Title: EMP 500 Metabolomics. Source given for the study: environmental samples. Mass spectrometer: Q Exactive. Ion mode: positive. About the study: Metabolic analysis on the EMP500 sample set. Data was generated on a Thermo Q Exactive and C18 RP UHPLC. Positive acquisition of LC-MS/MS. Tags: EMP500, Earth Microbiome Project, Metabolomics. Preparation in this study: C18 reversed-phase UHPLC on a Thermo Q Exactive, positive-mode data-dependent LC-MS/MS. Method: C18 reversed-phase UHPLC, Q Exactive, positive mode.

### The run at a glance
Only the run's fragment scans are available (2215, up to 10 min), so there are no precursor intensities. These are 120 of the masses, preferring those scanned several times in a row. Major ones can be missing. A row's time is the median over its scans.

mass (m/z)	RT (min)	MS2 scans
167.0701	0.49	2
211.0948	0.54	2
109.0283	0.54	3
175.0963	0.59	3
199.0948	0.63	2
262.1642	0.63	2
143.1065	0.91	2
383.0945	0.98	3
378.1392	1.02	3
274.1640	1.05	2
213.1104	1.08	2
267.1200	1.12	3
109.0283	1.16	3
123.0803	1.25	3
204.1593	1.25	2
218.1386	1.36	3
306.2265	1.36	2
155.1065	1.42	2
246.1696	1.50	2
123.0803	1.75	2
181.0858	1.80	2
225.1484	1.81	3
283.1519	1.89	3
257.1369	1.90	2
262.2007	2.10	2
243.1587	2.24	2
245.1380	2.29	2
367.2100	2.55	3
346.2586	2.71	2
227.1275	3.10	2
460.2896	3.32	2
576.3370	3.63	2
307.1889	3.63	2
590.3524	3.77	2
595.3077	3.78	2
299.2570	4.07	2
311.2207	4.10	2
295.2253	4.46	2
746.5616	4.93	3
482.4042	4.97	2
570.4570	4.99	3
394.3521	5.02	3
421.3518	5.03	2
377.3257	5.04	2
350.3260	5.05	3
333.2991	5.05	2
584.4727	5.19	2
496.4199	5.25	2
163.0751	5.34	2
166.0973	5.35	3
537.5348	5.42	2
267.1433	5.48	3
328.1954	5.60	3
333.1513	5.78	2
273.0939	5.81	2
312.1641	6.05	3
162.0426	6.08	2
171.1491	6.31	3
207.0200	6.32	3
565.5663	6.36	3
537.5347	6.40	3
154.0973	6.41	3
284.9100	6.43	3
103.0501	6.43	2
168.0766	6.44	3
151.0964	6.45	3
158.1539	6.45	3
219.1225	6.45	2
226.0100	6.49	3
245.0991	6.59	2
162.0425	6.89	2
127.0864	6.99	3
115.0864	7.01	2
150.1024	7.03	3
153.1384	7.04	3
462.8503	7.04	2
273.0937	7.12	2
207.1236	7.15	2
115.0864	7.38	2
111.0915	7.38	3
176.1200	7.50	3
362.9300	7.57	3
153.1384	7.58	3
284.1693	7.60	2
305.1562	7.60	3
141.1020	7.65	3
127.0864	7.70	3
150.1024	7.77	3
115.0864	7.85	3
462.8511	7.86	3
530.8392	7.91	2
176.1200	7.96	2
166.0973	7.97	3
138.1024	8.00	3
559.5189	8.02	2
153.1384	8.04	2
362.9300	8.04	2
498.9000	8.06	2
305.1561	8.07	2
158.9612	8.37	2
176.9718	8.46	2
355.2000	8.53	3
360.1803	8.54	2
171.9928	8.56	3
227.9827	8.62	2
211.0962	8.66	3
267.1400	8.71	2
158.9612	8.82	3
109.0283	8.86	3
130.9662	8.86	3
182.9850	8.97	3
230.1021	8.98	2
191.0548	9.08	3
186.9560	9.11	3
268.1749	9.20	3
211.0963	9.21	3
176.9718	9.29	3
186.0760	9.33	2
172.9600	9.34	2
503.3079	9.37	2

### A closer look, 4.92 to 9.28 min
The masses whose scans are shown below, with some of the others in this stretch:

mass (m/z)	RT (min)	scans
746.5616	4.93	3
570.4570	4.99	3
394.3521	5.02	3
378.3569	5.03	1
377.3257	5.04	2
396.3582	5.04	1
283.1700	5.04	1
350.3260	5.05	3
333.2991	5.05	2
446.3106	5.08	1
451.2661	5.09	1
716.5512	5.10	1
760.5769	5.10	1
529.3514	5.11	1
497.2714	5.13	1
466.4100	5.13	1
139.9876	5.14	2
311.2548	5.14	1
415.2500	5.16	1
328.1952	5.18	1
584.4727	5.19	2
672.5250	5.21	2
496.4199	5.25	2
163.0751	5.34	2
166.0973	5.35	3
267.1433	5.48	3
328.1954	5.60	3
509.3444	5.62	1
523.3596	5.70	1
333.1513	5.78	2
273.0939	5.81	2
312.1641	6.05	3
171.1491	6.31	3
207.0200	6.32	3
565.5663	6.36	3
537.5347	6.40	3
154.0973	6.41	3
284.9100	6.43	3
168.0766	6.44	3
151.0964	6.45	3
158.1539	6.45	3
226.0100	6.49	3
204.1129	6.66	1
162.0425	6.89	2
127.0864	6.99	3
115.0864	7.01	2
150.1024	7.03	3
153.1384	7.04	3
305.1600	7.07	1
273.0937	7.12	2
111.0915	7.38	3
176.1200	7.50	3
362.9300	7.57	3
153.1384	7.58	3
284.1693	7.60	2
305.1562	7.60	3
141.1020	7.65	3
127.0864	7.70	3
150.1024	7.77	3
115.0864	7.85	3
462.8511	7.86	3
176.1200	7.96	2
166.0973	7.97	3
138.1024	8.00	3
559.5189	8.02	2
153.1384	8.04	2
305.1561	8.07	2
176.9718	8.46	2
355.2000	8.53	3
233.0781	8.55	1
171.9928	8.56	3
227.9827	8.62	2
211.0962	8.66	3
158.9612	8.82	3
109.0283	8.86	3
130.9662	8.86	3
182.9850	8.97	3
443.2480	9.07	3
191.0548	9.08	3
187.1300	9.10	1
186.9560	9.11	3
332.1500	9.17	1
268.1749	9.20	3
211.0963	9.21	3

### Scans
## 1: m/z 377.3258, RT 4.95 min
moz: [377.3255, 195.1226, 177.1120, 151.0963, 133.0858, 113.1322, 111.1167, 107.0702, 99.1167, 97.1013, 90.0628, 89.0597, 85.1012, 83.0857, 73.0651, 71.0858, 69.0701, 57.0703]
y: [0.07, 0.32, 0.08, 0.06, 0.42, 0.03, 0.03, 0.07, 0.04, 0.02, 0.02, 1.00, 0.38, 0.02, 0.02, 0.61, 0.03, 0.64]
Tentatively 2-[2-[2-(2-tridecoxyethoxy)ethoxy]ethoxy]ethanol, CCCCCCCCCCCCCOCCOCCOCCOCCO or a related isomer (C21H44O5, [M+H]+). (p = 0.58). Likely class: Organooxygen compounds.
Annotated peaks:
  377.3255 C21H45O5+ (precursor)
  195.1226 C8H19O5+
  151.0963 C6H15O4+
  107.0702 C4H11O3+
  99.1167 C7H15+
  85.1012 C6H13+
  71.0858 C5H11+
  57.0703 C4H9+

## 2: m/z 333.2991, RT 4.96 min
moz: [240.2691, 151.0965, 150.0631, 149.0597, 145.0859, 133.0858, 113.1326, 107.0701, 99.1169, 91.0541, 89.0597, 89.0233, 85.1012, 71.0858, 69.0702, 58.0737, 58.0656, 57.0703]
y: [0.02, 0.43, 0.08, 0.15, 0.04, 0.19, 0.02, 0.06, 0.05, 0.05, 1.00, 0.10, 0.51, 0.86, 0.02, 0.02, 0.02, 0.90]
Tentatively 2-[2-(2-tridecoxyethoxy)ethoxy]ethanol, CCCCCCCCCCCCCOCCOCCOCCO or a related isomer (C19H40O4, [M+H]+). (p = 0.64). Likely class: Organooxygen compounds.
Annotated peaks:
  151.0965 C6H15O4+
  145.0859 C7H13O3+
  107.0701 C4H11O3+
  99.1169 C7H15+
  91.0541 C7H7+
  89.0233 C3H5O3+
  85.1012 C6H13+
  71.0858 C5H11+
  57.0703 C4H9+

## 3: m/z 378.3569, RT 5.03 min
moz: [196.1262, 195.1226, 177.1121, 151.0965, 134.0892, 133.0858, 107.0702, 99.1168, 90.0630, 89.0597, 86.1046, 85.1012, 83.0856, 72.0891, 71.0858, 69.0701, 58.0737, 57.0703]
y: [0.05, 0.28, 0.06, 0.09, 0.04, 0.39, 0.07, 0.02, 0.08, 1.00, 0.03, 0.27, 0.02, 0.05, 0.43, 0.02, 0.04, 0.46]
Tentatively 2-[2-(2-pentadecoxyethoxy)ethoxy]ethanol, CCCCCCCCCCCCCCCOCCOCCOCCO or a related isomer (C21H44O4, [M+NH4]+). (p = 0.52). Likely class: Organooxygen compounds.
Annotated peaks:
  151.0965 C6H15O4+
  107.0702 C4H11O3+
  85.1012 C6H13+
  71.0858 C5H11+
  57.0703 C4H9+

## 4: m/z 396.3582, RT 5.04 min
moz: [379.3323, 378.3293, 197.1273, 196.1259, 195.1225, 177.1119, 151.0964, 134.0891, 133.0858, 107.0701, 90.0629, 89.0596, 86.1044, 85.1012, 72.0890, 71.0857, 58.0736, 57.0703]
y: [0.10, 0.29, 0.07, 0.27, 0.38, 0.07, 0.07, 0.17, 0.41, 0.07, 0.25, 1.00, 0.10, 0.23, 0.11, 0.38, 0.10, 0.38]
By mass alone: 151.0964 C6H15O4+, 133.0858 C6H13O3+, 107.0701 C4H11O3+, 89.0596 C4H9O2+, 85.1012 C6H13+, 71.0857 C5H11+, 57.0703 C4H9+. Possible markers: 133.0858 (polyethylene glycol unit), 89.0596 (polyethylene glycol unit).

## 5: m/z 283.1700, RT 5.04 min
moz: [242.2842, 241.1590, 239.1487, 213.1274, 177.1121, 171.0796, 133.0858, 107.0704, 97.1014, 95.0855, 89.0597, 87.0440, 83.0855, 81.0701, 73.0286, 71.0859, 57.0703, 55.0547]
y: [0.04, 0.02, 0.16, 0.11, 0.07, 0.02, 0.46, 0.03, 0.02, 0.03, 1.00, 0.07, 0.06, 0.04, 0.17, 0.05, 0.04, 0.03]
By mass alone: 133.0858 C6H13O3+, 89.0597 C4H9O2+, 87.0440 C4H7O2+, 83.0855 C6H11+, 73.0286 C3H5O2+. Possible markers: 133.0858 (polyethylene glycol unit), 89.0597 (polyethylene glycol unit).

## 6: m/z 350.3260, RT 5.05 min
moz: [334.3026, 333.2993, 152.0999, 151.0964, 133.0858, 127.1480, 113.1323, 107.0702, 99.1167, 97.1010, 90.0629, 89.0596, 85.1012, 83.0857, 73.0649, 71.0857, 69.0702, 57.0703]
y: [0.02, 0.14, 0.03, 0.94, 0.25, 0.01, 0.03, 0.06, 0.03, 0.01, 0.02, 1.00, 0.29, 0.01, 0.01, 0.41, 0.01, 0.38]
Appears at about the same time as scan 2, and the two masses fit one molecule, C19H40O4, as [M+H]+ there and [M+NH4]+ here. Tentatively 2-[2-(2-tridecoxyethoxy)ethoxy]ethanol, CCCCCCCCCCCCCOCCOCCOCCO or a related isomer (C19H40O4, [M+NH4]+). (p = 0.59). Likely class: Organooxygen compounds.
Annotated peaks:
  333.2993 C19H41O4+ (NH3 lost)
  151.0964 C6H15O4+
  107.0702 C4H11O3+
  85.1012 C6H13+
  71.0857 C5H11+
  57.0703 C4H9+

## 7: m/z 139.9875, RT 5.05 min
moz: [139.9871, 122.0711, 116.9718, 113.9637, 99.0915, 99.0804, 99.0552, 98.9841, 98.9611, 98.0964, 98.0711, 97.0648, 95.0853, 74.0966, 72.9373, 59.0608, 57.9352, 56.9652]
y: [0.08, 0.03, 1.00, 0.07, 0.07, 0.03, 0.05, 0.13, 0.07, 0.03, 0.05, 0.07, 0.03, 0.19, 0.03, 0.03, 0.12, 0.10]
Reads as nickel adduct ion (NiC4H6N2+). (p = 0.60)

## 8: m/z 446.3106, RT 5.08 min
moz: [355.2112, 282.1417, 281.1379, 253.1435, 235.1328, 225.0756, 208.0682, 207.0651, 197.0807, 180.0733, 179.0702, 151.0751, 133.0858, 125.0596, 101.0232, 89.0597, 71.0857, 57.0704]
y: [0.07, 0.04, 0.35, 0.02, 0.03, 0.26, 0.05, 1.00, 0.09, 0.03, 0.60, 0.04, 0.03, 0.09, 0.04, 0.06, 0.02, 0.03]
Likely formula C23H40O7 ([M+NH4]+, ion C23H44NO7+). (p = 0.82).
Annotated peaks:
  225.0756 C11H13O5+
  207.0651 C11H11O4+
  197.0807 C10H13O4+
  179.0702 C10H11O3+
  125.0596 C7H9O2+
  89.0597 C4H9O2+

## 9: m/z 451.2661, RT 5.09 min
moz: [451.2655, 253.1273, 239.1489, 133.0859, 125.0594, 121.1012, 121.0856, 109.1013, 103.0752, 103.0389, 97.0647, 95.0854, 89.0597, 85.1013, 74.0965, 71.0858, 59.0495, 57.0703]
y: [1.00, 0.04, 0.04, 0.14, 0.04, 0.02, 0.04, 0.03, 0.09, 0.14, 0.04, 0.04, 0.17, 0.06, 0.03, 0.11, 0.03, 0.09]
Elutes with scan 8, and the two masses fit one molecule, C23H40O7, as [M+NH4]+ there and [M+Na]+ here. Without that clue: By mass alone: 133.0859 C6H13O3+, 125.0594 C7H9O2+, 121.1012 C9H13+, 121.0856 C5H13O3+, 109.1013 C8H13+, 103.0752 C5H11O2+, 103.0389 C4H7O3+, 97.0647 C6H9O+, 95.0854 C7H11+, 89.0597 C4H9O2+, 85.1013 C6H13+, 74.0965 C4H12N+, 71.0858 C5H11+, 59.0495 C3H7O+, 57.0703 C4H9+. Possible markers: 133.0859 (polyethylene glycol unit), 89.0597 (polyethylene glycol unit).

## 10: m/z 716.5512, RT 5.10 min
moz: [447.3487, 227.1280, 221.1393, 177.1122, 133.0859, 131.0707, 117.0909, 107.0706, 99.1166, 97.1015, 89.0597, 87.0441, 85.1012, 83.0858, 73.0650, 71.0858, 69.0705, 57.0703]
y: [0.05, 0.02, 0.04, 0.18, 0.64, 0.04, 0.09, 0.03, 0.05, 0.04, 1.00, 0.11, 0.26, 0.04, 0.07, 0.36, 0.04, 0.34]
Tentatively CCCCCCCCCCCCCCOCCOCCOCCOCCOCCOCCOCCOCCOCCOCCOCCO or a related isomer (C36H74O12, [M+NH4]+). (p = 0.57).
Annotated peaks:
  177.1122 C8H17O4+
  133.0859 C6H13O3+
  117.0909 C6H13O2+
  99.1166 C7H15+
  97.1015 C7H13+
  89.0597 C4H9O2+
  87.0441 C4H7O2+
  85.1012 C6H13+
  83.0858 C6H11+
  73.0650 C4H9O+
  71.0858 C5H11+
  57.0703 C4H9+

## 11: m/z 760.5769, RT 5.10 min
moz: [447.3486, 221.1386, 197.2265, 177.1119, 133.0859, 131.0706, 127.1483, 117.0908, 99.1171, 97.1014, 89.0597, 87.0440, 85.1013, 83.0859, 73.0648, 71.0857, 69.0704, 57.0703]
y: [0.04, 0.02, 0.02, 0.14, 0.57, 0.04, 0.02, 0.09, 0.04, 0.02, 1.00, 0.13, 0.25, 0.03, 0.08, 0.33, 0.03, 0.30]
Tentatively CCCCCCCCCCCCCCOCCOCCOCCOCCOCCOCCOCCOCCOCCOCCOCCOCCO or a related isomer (C38H78O13, [M+NH4]+). (p = 0.53). Likely class: Organooxygen compounds.
Annotated peaks:
  177.1119 C8H17O4+
  133.0859 C6H13O3+
  117.0908 C6H13O2+
  89.0597 C4H9O2+
  87.0440 C4H7O2+
  85.1013 C6H13+
  73.0648 C4H9O+
  71.0857 C5H11+
  57.0703 C4H9+

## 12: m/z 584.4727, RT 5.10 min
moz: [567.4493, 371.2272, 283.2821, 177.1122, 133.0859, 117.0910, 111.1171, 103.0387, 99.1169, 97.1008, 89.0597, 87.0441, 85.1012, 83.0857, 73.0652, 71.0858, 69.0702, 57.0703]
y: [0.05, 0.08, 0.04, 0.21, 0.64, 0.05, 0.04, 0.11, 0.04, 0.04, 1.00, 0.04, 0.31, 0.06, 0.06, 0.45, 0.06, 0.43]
Tentatively CCCCCCCCCCCCCCOCCOCCOCCOCCOCCOCCOCCOCCO or a related isomer (C30H62O9, [M+NH4]+). (p = 0.50). Likely class: Organooxygen compounds.
Annotated peaks:
  371.2272 C16H35O9+
  177.1122 C8H17O4+
  133.0859 C6H13O3+
  117.0910 C6H13O2+
  103.0387 C4H7O3+
  99.1169 C7H15+
  89.0597 C4H9O2+
  87.0441 C4H7O2+
  85.1012 C6H13+
  83.0857 C6H11+
  73.0652 C4H9O+
  71.0858 C5H11+
  69.0702 C5H9+
  57.0703 C4H9+

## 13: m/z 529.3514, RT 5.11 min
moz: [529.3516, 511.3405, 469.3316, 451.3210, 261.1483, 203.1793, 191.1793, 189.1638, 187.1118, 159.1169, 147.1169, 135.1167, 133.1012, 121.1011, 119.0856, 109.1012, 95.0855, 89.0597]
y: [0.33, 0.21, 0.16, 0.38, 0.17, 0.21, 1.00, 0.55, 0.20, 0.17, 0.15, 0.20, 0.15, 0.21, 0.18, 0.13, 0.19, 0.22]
Tentative composition C32H49O6+. Another ion of the same compound would help confirm this. (p = 0.57).
Annotated peaks:
  529.3516 C32H49O6+ (precursor)
  511.3405 C32H47O5+ (H2O lost)
  469.3316 C30H45O4+ (C2H4O2 lost)
  451.3210 C30H43O3+ (C2H6O3 lost)
  261.1483 C16H21O3+
  203.1793 C15H23+
  191.1793 C14H23+
  189.1638 C14H21+
  187.1118 C13H15O+
  159.1169 C12H15+
  147.1169 C11H15+
  135.1167 C10H15+
  133.1012 C10H13+
  121.1011 C9H13+
  119.0856 C9H11+
  109.1012 C8H13+
  95.0855 C7H11+

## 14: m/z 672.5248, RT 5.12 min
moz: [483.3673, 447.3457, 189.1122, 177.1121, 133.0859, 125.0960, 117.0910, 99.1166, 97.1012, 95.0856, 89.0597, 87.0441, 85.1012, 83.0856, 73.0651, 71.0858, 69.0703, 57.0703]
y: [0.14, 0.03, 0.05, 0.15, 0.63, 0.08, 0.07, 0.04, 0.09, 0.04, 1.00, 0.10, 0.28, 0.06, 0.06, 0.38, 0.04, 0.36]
Tentatively CCCCCCCCCCCCCCOCCOCCOCCOCCOCCOCCOCCOCCOCCOCCO or a related isomer (C34H70O11, [M+NH4]+). (p = 0.59). Likely class: Organooxygen compounds.
Annotated peaks:
  189.1122 C9H17O4+
  177.1121 C8H17O4+
  133.0859 C6H13O3+
  125.0960 C8H13O+
  117.0910 C6H13O2+
  97.1012 C7H13+
  89.0597 C4H9O2+
  87.0441 C4H7O2+
  85.1012 C6H13+
  83.0856 C6H11+
  73.0651 C4H9O+
  71.0858 C5H11+
  69.0703 C5H9+
  57.0703 C4H9+

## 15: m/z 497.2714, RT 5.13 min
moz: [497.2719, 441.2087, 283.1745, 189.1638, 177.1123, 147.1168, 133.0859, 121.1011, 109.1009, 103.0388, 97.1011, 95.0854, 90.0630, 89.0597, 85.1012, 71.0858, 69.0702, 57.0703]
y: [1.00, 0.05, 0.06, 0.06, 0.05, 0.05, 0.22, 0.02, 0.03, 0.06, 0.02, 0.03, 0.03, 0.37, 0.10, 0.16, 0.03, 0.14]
Likely formula C24H42O9 ([M+Na]+, ion C24H42NaO9+). (p = 0.88).
Annotated peaks:
  497.2719 C24H42NaO9+ (precursor)
  441.2087 C20H34NaO9+ (C4H8 lost)
  283.1745 C12H27O7+
  189.1638 C14H21+
  177.1123 C8H17O4+
  147.1168 C11H15+
  133.0859 C6H13O3+
  121.1011 C9H13+
  109.1009 C8H13+
  103.0388 C4H7O3+
  97.1011 C7H13+
  95.0854 C7H11+
  89.0597 C4H9O2+
  85.1012 C6H13+
  71.0858 C5H11+
  69.0702 C5H9+
  57.0703 C4H9+

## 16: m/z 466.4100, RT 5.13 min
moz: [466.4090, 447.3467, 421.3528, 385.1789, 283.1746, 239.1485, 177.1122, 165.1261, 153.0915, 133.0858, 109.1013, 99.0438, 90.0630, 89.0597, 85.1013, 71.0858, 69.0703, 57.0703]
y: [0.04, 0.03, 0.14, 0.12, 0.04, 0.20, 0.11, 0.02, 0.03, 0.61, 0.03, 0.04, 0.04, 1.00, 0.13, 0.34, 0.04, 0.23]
Tentatively CCCCCCCCCCCCCCCOCCOCCOCCOCCOCCO or a related isomer (C25H52O6, [M+NH4]+). (p = 0.55). Likely class: Organooxygen compounds.
Annotated peaks:
  466.4090 C25H56NO6+ (precursor)
  421.3528 C23H49O6+ (C2H7N lost)
  239.1485 C10H23O6+
  85.1013 C6H13+
  71.0858 C5H11+
  57.0703 C4H9+

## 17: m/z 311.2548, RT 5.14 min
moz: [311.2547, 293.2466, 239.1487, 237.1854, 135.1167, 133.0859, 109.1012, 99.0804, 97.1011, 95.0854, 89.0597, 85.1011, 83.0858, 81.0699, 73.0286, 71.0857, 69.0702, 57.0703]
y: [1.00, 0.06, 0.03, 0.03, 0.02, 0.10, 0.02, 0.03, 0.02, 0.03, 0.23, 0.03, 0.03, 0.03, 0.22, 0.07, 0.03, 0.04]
By mass alone: 133.0859 C6H13O3+, 109.1012 C8H13+, 99.0804 C6H11O+, 97.1011 C7H13+, 95.0854 C7H11+, 89.0597 C4H9O2+, 85.1011 C6H13+, 83.0858 C6H11+, 81.0699 C6H9+, 73.0286 C3H5O2+, 71.0857 C5H11+, 69.0702 C5H9+, 57.0703 C4H9+. Possible markers: 133.0859 (polyethylene glycol unit), 89.0597 (polyethylene glycol unit).

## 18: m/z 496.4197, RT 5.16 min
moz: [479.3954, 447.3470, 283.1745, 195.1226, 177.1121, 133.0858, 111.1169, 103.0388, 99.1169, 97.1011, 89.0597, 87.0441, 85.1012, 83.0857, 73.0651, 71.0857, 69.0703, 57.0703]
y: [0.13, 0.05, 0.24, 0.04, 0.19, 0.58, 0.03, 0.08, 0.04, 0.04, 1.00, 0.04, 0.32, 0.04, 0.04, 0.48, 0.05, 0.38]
Tentatively 3,6,9,12,15,18-Hexaoxadotriacontan-1-ol, CCCCCCCCCCCCCCOCCOCCOCCOCCOCCOCCO or a related isomer (C26H54O7, [M+NH4]+). (p = 0.58). Likely class: Organooxygen compounds.
Annotated peaks:
  479.3954 C26H55O7+ (NH3 lost)
  283.1745 C12H27O7+
  103.0388 C4H7O3+
  97.1011 C7H13+
  87.0441 C4H7O2+
  85.1012 C6H13+
  71.0857 C5H11+
  69.0703 C5H9+
  57.0703 C4H9+

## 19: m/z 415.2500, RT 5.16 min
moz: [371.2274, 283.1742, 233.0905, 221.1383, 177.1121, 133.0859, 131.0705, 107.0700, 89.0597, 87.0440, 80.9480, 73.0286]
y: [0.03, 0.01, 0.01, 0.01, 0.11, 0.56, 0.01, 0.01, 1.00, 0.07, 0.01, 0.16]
Formula candidates: C22H39O5S+, score 0.21. By mass alone: 133.0859 C6H13O3+, 89.0597 C4H9O2+, 87.0440 C4H7O2+, 73.0286 C3H5O2+. Possible markers: 133.0859 (polyethylene glycol unit), 89.0597 (polyethylene glycol unit).

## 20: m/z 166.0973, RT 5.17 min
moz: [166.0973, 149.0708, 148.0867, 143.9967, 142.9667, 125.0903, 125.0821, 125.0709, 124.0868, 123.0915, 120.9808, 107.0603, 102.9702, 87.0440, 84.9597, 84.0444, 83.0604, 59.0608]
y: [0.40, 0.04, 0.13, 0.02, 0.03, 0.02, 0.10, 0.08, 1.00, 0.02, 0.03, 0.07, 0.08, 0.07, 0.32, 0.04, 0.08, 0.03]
Likely formula C8H11N3O ([M+H]+, ion C8H12N3O+). (p = 0.87).
Annotated peaks:
  166.0973 C8H12N3O+ (precursor)
  148.0867 C8H10N3+ (H2O lost)
  125.0709 C6H9N2O+ (C2H3N lost)
  124.0868 C6H10N3+ (C2H2O lost)
  107.0603 C6H7N2+ (C2H5NO lost)
  83.0604 C4H7N2+ (C4H5NO lost)
Possible structures for C8H11N3O [M+H]+ (probability):
  N-(2,4-diaminophenyl)acetamide, CC(=O)Nc1ccc(N)cc1N: 0.08
  CC(=O)Nc1cnc(C)nc1C (in silico): 0.05
  N-(2,5-dimethylpyrimidin-4-yl)acetamide, CC(=O)Nc1nc(C)ncc1C (in silico): 0.03
  none of these: 0.84

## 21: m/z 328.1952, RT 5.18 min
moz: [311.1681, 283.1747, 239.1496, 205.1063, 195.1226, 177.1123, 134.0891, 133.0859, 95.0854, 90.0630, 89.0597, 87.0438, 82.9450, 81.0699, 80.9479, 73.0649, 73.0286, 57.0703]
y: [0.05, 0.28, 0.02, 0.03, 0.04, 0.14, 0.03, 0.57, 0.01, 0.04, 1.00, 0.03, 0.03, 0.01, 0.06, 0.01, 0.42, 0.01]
Likely O=COCCOCCOCCOCCOCCOCCO (C13H26O8, [M+NH4]+). (p = 0.75). Likely class: Carboxylic acids and derivatives.
Annotated peaks:
  283.1747 C12H27O7+ (CH3NO lost)
  177.1123 C8H17O4+ (*CCOCCOCCOCCO)
  133.0859 C6H13O3+ (*CCOCCOCCO)
  89.0597 C4H9O2+ (*CCOCCO)
  73.0286 C3H5O2+
Possible structures for C13H26O8 [M+NH4]+ (probability):
  O=COCCOCCOCCOCCOCCOCCO: 0.75
  none of these: 0.25

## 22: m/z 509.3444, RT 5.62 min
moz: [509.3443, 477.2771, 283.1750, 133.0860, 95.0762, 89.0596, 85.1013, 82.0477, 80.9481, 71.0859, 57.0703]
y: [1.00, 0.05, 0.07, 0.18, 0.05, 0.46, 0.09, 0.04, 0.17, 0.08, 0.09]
Tentative composition C27H50NaO7+.
Annotated peaks:
  509.3443 C27H50NaO7+ (precursor)
  283.1750 C12H27O7+
  85.1013 C6H13+
  71.0859 C5H11+
  57.0703 C4H9+

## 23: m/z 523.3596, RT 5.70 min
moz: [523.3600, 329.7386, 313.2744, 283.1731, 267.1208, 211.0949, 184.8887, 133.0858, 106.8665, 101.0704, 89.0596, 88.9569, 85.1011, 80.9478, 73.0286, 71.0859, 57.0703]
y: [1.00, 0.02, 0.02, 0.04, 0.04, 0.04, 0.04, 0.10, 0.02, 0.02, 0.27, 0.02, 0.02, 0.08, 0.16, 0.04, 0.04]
Tentative composition C28H52NaO7+.
Annotated peaks:
  523.3600 C28H52NaO7+ (precursor)
  313.2744 C19H37O3+
  267.1208 C12H20NaO5+
  211.0949 C9H16NaO4+
  85.1011 C6H13+
  73.0286 C3H5O2+
  71.0859 C5H11+
  57.0703 C4H9+

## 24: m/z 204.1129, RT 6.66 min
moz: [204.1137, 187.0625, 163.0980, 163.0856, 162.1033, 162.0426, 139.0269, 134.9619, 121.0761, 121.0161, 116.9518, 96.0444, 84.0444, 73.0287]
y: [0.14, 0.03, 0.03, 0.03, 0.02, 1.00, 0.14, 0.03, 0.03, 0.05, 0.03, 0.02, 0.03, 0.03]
Tentative composition C11H14N3O+. This spectrum alone may not be enough to confirm it. Much of the strong signal is not assigned to this ion.

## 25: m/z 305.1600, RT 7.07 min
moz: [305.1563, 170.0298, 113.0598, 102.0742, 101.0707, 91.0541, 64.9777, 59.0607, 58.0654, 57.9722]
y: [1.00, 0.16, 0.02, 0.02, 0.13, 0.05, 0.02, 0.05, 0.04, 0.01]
By mass alone: 113.0598 C6H9O2+, 101.0707 C4H9N2O+, 91.0541 C7H7+, 59.0607 C2H7N2+, 58.0654 C3H8N+. Possible markers: 91.0541 (benzyl or tropylium).

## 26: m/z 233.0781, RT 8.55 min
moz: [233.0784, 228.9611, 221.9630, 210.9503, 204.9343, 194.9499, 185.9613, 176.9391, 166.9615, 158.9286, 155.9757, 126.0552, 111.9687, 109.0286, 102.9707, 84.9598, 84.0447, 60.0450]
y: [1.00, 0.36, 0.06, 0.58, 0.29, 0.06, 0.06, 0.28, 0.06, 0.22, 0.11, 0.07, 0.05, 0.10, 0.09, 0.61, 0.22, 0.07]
The ion is C11H14NaO4+. Another ion of the same compound would help confirm this. Much of the strong signal is not assigned to this ion.

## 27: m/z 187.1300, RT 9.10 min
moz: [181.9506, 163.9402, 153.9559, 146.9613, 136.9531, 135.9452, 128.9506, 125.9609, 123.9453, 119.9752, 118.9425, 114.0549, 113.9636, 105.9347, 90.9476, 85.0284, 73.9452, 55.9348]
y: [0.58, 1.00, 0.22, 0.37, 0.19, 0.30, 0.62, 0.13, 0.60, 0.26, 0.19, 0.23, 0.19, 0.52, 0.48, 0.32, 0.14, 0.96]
By mass alone: 114.0549 C5H8NO2+.

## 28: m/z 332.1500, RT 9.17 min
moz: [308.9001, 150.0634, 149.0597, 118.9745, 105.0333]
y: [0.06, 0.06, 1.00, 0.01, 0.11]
Likely Diethylene glycol dibenzoate, O=C(OCCOCCOC(=O)c1ccccc1)c1ccccc1 (C18H18O5, [M+NH4]+). (p = 0.75). Likely class: Benzene and substituted derivatives.
Annotated peaks:
  149.0597 C9H9O2+ (*CCOC(=O)c1ccccc1)
  105.0333 C7H5O+ benzoyl
Possible structures for C18H18O5 [M+NH4]+ (probability):
  Diethylene glycol dibenzoate, O=C(OCCOCCOC(=O)c1ccccc1)c1ccccc1: 0.75
  none of these: 0.25

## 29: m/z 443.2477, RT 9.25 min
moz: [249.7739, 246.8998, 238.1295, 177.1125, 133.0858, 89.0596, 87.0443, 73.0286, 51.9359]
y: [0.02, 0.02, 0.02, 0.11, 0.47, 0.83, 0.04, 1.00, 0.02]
Likely formula C19H38O11 ([M+H]+, ion C19H39O11+). (p = 0.76).
Annotated peaks:
  177.1125 C8H17O4+
  133.0858 C6H13O3+
  89.0596 C4H9O2+
  73.0286 C3H5O2+
Possible structures for C19H38O11 [M+H]+ (probability):
  O=COCCOCCOCCOCCOCCOCCOCCOCCOCCO (in silico): 0.17
  O=C(O)CCOCCOCCOCCOCCOCCOCCOCCOCCO: 0.05
  none of these: 0.78

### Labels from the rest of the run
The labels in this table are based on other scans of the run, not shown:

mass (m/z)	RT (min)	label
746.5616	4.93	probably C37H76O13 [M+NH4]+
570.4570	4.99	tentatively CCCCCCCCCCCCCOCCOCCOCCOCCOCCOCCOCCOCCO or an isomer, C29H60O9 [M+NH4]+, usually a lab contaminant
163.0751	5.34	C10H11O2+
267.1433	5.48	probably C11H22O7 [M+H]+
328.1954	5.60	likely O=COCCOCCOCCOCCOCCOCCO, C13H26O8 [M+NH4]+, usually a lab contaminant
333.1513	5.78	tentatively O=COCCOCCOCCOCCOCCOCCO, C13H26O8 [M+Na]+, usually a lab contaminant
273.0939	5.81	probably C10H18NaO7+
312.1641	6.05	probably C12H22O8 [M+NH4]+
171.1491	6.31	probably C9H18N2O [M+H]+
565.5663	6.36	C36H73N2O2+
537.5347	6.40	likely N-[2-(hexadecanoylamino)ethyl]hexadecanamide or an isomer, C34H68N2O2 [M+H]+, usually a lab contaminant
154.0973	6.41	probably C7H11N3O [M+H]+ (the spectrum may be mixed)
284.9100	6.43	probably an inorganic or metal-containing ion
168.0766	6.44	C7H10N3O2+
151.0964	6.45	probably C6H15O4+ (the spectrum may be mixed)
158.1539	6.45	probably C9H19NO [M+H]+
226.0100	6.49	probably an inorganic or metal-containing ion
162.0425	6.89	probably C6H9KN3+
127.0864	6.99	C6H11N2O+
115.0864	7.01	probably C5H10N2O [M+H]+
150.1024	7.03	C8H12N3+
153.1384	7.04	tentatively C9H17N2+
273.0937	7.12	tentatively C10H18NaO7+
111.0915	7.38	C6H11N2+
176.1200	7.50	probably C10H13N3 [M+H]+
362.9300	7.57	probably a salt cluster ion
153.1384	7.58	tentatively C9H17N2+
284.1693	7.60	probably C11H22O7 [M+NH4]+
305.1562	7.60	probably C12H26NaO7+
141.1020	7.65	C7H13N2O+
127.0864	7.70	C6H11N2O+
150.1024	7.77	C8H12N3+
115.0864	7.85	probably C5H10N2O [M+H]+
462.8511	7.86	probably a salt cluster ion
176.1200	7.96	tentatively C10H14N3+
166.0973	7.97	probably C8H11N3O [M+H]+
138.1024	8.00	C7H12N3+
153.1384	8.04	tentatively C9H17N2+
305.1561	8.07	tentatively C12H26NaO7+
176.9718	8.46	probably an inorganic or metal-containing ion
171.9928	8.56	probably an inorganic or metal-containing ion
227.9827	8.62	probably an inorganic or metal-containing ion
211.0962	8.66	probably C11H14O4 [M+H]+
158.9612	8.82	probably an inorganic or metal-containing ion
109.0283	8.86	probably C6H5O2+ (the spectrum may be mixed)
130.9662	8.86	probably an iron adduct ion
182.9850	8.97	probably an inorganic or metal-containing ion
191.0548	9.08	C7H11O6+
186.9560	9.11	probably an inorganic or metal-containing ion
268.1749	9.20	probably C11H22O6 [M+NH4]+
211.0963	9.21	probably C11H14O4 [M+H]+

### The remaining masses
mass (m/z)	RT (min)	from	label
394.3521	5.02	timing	probably [M+NH4]+ of the molecule that gives 377.3257 (C21H44O5), usually a lab contaminant
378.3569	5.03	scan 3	tentatively 2-[2-(2-pentadecoxyethoxy)ethoxy]ethanol or an isomer, C21H44O4 [M+NH4]+, usually a lab contaminant
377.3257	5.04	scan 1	tentatively 2-[2-[2-(2-tridecoxyethoxy)ethoxy]ethoxy]ethanol or an isomer, C21H44O5 [M+H]+, usually a lab contaminant
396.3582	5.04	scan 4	unlabelled
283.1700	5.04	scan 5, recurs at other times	unlabelled (perhaps background, or a peak's tail)
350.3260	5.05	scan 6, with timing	probably [M+NH4]+ of the molecule that gives 333.2991 (tentatively 2-[2-(2-tridecoxyethoxy)ethoxy]ethanol or an isomer), usually a lab contaminant
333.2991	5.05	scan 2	tentatively 2-[2-(2-tridecoxyethoxy)ethoxy]ethanol or an isomer, C19H40O4 [M+H]+, usually a lab contaminant
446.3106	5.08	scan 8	probably C23H40O7 [M+NH4]+
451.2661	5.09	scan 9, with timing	probably [M+Na]+ of the molecule that gives 446.3106 (C23H40O7)
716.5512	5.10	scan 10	tentatively CCCCCCCCCCCCCCOCCOCCOCCOCCOCCOCCOCCOCCOCCOCCOCCO or an isomer, C36H74O12 [M+NH4]+, usually a lab contaminant
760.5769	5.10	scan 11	tentatively CCCCCCCCCCCCCCOCCOCCOCCOCCOCCOCCOCCOCCOCCOCCOCCOCCO or an isomer, C38H78O13 [M+NH4]+, usually a lab contaminant
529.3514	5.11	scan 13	tentatively C32H49O6+
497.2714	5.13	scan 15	probably C24H42O9 [M+Na]+
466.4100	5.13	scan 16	tentatively CCCCCCCCCCCCCCCOCCOCCOCCOCCOCCO or an isomer, C25H52O6 [M+NH4]+, usually a lab contaminant
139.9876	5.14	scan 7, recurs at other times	probably a nickel adduct ion (perhaps background, or a peak's tail)
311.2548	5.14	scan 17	unlabelled
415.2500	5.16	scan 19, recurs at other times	unlabelled (perhaps background, or a peak's tail)
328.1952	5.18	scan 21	likely O=COCCOCCOCCOCCOCCOCCO, C13H26O8 [M+NH4]+, usually a lab contaminant
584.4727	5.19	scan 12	tentatively CCCCCCCCCCCCCCOCCOCCOCCOCCOCCOCCOCCOCCO or an isomer, C30H62O9 [M+NH4]+, usually a lab contaminant
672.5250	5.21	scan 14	tentatively CCCCCCCCCCCCCCOCCOCCOCCOCCOCCOCCOCCOCCOCCOCCO or an isomer, C34H70O11 [M+NH4]+, usually a lab contaminant
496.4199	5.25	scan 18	tentatively 3,6,9,12,15,18-Hexaoxadotriacontan-1-ol or an isomer, C26H54O7 [M+NH4]+, usually a lab contaminant
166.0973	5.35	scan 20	probably C8H11N3O [M+H]+
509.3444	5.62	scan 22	tentatively C27H50NaO7+
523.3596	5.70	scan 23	tentatively C28H52NaO7+
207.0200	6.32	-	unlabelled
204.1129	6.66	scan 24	tentatively C11H14N3O+ (the spectrum may be mixed)
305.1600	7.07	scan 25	unlabelled
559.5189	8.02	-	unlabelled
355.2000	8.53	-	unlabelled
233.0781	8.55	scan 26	probably C11H14NaO4+ (the spectrum may be mixed)
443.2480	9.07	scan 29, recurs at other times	probably C19H38O11 [M+H]+ (perhaps background, or a peak's tail)
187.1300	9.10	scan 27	unlabelled
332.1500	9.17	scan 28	likely Diethylene glycol dibenzoate, C18H18O5 [M+NH4]+, usually a lab contaminant

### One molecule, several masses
- At 5.04 min, 2 masses probably come from one molecule, tentatively 2-[2-[2-(2-tridecoxyethoxy)ethoxy]ethoxy]ethanol or an isomer (C21H44O5), usually a lab contaminant: 377.3257 [M+H]+ and 394.3521 [M+NH4]+.
- At 5.05 min, 2 masses probably come from one molecule, tentatively 2-[2-(2-tridecoxyethoxy)ethoxy]ethanol or an isomer (C19H40O4), usually a lab contaminant: 333.2991 [M+H]+ and 350.3260 [M+NH4]+.
- At 5.08 min, 2 masses probably come from one molecule, C23H40O7: 446.3106 [M+NH4]+ and 451.2661 [M+Na]+.